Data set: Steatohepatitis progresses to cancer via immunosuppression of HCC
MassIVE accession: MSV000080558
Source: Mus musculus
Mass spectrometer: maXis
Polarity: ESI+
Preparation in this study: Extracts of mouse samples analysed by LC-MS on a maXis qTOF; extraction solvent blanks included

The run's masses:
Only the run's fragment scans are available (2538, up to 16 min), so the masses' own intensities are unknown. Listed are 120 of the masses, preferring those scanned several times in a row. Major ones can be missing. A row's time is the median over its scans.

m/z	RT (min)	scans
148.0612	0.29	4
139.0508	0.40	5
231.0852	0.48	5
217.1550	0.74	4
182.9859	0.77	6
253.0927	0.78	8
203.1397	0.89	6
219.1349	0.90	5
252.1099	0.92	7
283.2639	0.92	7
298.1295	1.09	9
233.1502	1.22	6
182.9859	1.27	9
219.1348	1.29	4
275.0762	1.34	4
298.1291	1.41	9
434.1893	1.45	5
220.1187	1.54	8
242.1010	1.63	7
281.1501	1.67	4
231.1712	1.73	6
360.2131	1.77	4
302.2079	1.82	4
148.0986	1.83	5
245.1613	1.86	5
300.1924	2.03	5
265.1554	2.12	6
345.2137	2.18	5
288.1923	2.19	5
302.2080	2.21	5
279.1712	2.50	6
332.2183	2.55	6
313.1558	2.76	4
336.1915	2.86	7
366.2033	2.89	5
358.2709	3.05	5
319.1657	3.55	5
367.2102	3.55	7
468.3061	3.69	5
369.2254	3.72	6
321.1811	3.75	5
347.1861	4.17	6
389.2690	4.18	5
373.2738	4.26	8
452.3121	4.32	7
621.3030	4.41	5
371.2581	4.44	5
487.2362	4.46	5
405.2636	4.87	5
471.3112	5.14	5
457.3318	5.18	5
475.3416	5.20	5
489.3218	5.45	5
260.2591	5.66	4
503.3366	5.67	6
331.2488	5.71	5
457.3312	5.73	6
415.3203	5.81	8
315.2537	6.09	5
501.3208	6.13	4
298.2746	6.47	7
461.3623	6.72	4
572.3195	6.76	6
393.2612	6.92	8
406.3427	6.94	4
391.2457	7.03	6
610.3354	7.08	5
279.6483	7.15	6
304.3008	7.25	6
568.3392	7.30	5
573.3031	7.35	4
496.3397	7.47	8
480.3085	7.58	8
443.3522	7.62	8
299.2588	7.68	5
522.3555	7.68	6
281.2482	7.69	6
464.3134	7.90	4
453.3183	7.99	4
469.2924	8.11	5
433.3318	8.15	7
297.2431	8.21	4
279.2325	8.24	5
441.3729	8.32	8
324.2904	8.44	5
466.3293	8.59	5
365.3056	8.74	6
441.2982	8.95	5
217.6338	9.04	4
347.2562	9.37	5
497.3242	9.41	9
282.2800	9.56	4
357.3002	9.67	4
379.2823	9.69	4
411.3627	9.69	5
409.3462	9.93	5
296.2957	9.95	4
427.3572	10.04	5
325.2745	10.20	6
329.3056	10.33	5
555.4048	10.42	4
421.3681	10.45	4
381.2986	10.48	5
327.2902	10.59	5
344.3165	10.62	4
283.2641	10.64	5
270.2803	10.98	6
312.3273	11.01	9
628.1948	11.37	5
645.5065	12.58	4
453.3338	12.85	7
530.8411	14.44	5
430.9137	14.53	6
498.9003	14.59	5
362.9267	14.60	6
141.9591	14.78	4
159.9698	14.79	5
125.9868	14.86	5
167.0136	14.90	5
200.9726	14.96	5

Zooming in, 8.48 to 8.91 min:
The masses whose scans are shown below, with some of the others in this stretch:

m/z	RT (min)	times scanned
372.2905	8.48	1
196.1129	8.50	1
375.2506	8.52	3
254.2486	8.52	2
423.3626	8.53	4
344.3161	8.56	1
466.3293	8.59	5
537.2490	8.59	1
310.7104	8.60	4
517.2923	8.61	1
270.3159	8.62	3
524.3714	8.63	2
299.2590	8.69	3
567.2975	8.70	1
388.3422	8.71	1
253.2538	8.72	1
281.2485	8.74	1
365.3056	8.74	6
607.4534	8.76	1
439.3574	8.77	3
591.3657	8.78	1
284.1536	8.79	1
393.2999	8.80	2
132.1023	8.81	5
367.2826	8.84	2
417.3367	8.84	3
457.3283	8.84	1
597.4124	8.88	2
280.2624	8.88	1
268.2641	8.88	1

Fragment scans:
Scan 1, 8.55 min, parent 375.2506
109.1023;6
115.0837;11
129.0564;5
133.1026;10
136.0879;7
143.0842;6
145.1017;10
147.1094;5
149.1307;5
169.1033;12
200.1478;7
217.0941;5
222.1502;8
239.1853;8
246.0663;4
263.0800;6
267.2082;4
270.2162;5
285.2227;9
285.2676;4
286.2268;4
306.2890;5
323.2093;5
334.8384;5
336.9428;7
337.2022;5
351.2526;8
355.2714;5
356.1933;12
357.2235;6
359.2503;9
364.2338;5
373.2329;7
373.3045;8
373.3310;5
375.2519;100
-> Composition C21H36NaO4+; not identified further. This ion alone may not settle the call.

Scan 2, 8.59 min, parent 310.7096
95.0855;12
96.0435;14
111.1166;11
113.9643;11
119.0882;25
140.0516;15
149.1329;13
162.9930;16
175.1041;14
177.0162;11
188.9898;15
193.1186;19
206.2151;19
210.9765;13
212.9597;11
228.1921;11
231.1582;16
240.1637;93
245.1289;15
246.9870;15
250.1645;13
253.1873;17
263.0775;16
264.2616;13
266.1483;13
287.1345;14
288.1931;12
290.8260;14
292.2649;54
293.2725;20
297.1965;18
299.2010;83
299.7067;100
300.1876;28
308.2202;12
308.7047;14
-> Not annotated.

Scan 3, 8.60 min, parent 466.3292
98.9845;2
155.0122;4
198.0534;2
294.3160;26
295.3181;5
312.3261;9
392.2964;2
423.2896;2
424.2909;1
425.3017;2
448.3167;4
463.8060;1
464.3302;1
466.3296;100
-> Ion C23H49NO6P+, likely [M+H]+ of C23H48NO6P; structure open. Estimated probability 0.95. Likely class: Glycerophospholipids.
Fragment ions:
98.9845 H4O4P+
198.0534 C5H13NO5P+
294.3160 C20H40N+
312.3261 C20H42NO+
392.2964 C20H43NO4P+
423.2896 C21H44O6P+
425.3017 C21H46O6P+
448.3167 C23H47NO5P+
466.3296 precursor
Structure candidates for C23H48NO6P [M+H]+, most likely first:
CCCCCCCCC=CCCCCCCCCNCCOP(=O)(O)OCC(O)CO (in silico) 9%
something else 91%

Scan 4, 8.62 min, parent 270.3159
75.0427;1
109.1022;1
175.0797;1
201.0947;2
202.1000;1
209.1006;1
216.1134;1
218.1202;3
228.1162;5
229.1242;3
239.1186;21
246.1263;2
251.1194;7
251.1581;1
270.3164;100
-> Best ion formula, uncertain: C18H40N+. This scan alone may not settle the call.

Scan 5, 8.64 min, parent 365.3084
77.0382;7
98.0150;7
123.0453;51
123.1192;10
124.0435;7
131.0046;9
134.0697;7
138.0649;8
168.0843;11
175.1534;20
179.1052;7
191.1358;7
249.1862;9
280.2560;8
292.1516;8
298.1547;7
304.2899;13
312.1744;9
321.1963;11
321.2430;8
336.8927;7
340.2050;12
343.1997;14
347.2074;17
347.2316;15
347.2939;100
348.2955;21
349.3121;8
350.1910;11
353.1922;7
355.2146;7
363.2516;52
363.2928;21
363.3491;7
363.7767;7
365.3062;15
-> Composition C23H41O3+; not identified further. This scan alone may not settle the call.

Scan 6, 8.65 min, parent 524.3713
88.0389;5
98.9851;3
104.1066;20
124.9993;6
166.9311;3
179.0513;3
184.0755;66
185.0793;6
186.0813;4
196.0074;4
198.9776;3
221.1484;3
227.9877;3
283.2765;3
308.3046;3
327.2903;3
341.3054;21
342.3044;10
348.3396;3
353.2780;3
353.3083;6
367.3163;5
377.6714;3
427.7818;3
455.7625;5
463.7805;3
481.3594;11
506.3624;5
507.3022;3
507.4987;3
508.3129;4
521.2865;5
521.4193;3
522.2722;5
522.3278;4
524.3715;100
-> Fragments are those of a lysophosphatidylcholine. Mass fits LPC 18:0, C26H54NO7P, as [M+H]+.
Fragment ions:
88.0389 C3H6NO2+
98.9851 H4O4P+
104.1066 C5H14NO+
124.9993 C2H6O4P+
327.2903 C20H39O3+
341.3054 C21H41O3+
506.3624 C26H53NO6P+
524.3715 precursor

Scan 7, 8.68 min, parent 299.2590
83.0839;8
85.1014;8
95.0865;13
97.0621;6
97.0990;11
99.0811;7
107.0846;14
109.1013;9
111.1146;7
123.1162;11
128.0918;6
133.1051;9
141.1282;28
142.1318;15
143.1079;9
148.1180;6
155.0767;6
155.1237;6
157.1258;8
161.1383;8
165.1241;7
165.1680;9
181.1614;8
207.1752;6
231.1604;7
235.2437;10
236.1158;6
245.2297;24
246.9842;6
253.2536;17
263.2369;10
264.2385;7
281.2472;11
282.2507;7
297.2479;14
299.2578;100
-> Composition C18H35O3+; not identified further.

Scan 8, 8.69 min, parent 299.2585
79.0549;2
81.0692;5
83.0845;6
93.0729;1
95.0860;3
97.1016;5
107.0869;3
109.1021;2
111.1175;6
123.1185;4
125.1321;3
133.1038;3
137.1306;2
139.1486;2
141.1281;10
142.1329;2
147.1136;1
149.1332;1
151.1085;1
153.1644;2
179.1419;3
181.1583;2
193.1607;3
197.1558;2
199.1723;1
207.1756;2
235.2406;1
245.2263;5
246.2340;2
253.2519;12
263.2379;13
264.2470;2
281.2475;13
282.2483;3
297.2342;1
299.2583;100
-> Composition C18H35O3+; not identified further. Estimated probability 1.00.
Fragment ions:
79.0549 C6H7+
81.0692 C6H9+
83.0845 C6H11+
95.0860 C7H11+
97.1016 C7H13+
107.0869 C8H11+
109.1021 C8H13+
111.1175 C8H15+
123.1185 C9H15+
125.1321 C9H17+
139.1486 C10H19+
141.1281 C9H17O+
149.1332 C11H17+
153.1644 C11H21+
181.1583 C12H21O+
197.1558 C12H21O2+
235.2406 C17H31+
245.2263 C18H29+
253.2519 C17H33O+
263.2379 C18H31O+
281.2475 C18H33O2+
299.2583 precursor

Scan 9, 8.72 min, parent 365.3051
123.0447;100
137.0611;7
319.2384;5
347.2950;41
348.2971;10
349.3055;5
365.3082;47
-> Ion C23H41O3+, likely [M+H]+ of C23H40O3; structure open. This scan alone may not settle the call. Estimated probability 0.72.
Fragment ions:
123.0447 C7H7O2+
137.0611 C8H9O2+
347.2950 C23H39O2+
365.3082 precursor
Structure candidates for C23H40O3 [M+H]+, most likely first:
Isomahubannolide-23, C=C1OC(=O)C(=CCCCCCCCCCCCCCCCCC)C1O 4%
Hansfordiol A, CC(O)CCCCCCCCCCCCCCCc1cc(O)cc(O)c1 3%
5-[(2R)-2-hydroxyheptadecyl]benzene-1,3-diol, CCCCCCCCCCCCCCCC(O)Cc1cc(O)cc(O)c1 3%
something else 90%

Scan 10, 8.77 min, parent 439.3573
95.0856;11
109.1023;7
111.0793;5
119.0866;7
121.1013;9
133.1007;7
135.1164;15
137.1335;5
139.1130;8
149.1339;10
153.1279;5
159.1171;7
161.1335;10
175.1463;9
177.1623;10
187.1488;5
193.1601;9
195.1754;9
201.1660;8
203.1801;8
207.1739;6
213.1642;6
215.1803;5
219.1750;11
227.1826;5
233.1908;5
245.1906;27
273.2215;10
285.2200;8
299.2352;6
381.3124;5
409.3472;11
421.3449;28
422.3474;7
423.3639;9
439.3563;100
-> Composition C30H47O2+; not identified further. Estimated probability 1.00.
Fragment ions:
95.0856 C7H11+
109.1023 C8H13+
111.0793 C7H11O+
119.0866 C9H11+
121.1013 C9H13+
133.1007 C10H13+
135.1164 C10H15+
137.1335 C10H17+
139.1130 C9H15O+
149.1339 C11H17+
153.1279 C10H17O+
159.1171 C12H15+
161.1335 C12H17+
187.1488 C14H19+
193.1601 C13H21O+
195.1754 C13H23O+
201.1660 C15H21+
203.1801 C15H23+
207.1739 C14H23O+
213.1642 C16H21+
215.1803 C16H23+
219.1750 C15H23O+
233.1908 C16H25O+
245.1906 C17H25O+
273.2215 C19H29O+
285.2200 C20H29O+
299.2352 C21H31O+
409.3472 C29H45O+
421.3449 C30H45O+
439.3563 precursor

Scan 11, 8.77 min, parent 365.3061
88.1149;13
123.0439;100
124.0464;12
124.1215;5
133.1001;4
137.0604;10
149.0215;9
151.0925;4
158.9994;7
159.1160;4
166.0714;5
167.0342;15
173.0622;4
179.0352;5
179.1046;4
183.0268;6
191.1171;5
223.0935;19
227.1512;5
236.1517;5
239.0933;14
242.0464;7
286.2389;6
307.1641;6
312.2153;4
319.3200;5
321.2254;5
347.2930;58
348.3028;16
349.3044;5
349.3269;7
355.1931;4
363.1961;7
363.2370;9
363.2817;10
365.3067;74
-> Best ion formula, uncertain: C23H41O3+. Estimated probability 0.59.
Fragment ions:
123.0439 C7H7O2+
133.1001 C10H13+
137.0604 C8H9O2+
159.1160 C12H15+
347.2930 C23H39O2+
365.3067 precursor

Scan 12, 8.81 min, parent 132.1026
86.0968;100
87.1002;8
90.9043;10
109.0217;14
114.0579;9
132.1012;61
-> [M+H]+ of C6H13NO2; a weak lead is Leucine, CC(C)CC(N)C(=O)O or something close to it. Estimated probability 0.64. Likely class: Carboxylic acids and derivatives.
Fragment ions:
86.0968 C5H12N+
132.1012 precursor

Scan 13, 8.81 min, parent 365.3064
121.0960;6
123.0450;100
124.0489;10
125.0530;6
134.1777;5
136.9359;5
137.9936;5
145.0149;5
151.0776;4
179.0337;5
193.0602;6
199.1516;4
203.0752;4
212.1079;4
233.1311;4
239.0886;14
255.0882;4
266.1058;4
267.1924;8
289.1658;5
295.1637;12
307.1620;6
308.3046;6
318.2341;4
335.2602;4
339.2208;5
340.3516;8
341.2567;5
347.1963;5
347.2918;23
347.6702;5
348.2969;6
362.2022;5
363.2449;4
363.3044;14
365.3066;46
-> Ion C23H41O3+, likely [M+H]+ of C23H40O3; structure open. This scan alone may not settle the call. Estimated probability 0.92.
Fragment ions:
123.0450 C7H7O2+
335.2602 C21H35O3+
365.3066 precursor

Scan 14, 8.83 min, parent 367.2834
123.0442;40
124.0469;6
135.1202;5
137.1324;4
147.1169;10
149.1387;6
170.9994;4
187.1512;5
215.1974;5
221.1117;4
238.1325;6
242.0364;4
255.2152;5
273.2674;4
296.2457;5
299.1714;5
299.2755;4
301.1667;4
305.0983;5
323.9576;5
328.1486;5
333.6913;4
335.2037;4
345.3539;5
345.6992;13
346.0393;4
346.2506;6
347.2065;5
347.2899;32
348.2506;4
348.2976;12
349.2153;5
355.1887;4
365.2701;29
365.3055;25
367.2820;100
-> Best ion formula, uncertain: C20H40NaO4+. This ion alone may not settle the call.

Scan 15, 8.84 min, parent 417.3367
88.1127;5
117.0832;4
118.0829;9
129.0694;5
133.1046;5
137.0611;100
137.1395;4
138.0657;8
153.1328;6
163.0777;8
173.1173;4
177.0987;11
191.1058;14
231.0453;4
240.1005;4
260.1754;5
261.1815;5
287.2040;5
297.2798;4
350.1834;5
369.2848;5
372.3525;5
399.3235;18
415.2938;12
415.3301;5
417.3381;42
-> Best ion formula, uncertain: C27H45O3+. Estimated probability 0.84.
Fragment ions:
129.0694 C10H9+
137.0611 C8H9O2+
173.1173 C9H17O3+
191.1058 C12H15O2+
287.2040 C19H27O2+
297.2798 C19H37O2+
399.3235 C27H43O2+
417.3381 precursor

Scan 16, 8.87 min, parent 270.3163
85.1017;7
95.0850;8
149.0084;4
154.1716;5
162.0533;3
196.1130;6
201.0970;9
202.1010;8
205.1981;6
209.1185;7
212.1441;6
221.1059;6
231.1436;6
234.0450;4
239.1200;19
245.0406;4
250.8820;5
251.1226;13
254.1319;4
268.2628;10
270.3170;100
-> Best ion formula, uncertain: C18H40N+. This scan alone may not settle the call.

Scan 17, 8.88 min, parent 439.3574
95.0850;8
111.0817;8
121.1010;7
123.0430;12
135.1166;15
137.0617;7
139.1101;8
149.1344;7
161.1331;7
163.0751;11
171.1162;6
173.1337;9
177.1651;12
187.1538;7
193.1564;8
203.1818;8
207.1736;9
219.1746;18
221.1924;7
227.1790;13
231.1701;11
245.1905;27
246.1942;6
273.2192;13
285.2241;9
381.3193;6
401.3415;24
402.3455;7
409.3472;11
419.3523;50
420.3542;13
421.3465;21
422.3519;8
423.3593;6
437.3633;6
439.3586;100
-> Composition C30H47O2+; not identified further. This scan alone may not settle the call. Estimated probability 0.95.
Fragment ions:
95.0850 C7H11+
111.0817 C7H11O+
121.1010 C9H13+
123.0430 C7H7O2+
135.1166 C10H15+
149.1344 C11H17+
161.1331 C12H17+
163.0751 C10H11O2+
171.1162 C13H15+
173.1337 C13H17+
177.1651 C13H21+
203.1818 C15H23+
207.1736 C14H23O+
219.1746 C15H23O+
221.1924 C15H25O+
227.1790 C17H23+
245.1905 C17H25O+
285.2241 C20H29O+
381.3193 C27H41O+
401.3415 C27H45O2+
409.3472 C29H45O+
421.3465 C30H45O+
439.3586 precursor

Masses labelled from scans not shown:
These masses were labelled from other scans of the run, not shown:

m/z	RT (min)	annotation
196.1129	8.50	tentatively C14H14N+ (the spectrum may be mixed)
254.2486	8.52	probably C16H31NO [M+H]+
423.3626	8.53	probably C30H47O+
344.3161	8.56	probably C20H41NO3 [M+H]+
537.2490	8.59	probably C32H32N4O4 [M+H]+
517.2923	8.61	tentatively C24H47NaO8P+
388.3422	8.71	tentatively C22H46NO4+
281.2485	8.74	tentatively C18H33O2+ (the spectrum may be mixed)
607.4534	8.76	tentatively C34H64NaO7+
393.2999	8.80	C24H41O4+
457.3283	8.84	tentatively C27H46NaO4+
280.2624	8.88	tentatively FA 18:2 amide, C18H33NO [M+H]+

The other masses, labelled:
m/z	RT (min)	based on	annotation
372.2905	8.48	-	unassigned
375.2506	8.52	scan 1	probably C21H36NaO4+
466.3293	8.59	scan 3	probably C23H48NO6P [M+H]+
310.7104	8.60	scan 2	unassigned
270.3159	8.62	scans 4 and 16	tentatively C18H40N+
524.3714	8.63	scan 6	LPC 18:0, C26H54NO7P [M+H]+
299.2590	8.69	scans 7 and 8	probably C18H35O3+
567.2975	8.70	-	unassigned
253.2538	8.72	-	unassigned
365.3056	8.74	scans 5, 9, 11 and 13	probably C23H40O3 [M+H]+
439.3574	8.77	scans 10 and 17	C30H47O2+
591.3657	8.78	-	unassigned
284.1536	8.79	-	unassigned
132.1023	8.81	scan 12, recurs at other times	tentatively Leucine or an isomer, C6H13NO2 [M+H]+ (perhaps background, or a peak's tail)
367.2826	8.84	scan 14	tentatively C20H40NaO4+
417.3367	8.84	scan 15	tentatively C27H45O3+
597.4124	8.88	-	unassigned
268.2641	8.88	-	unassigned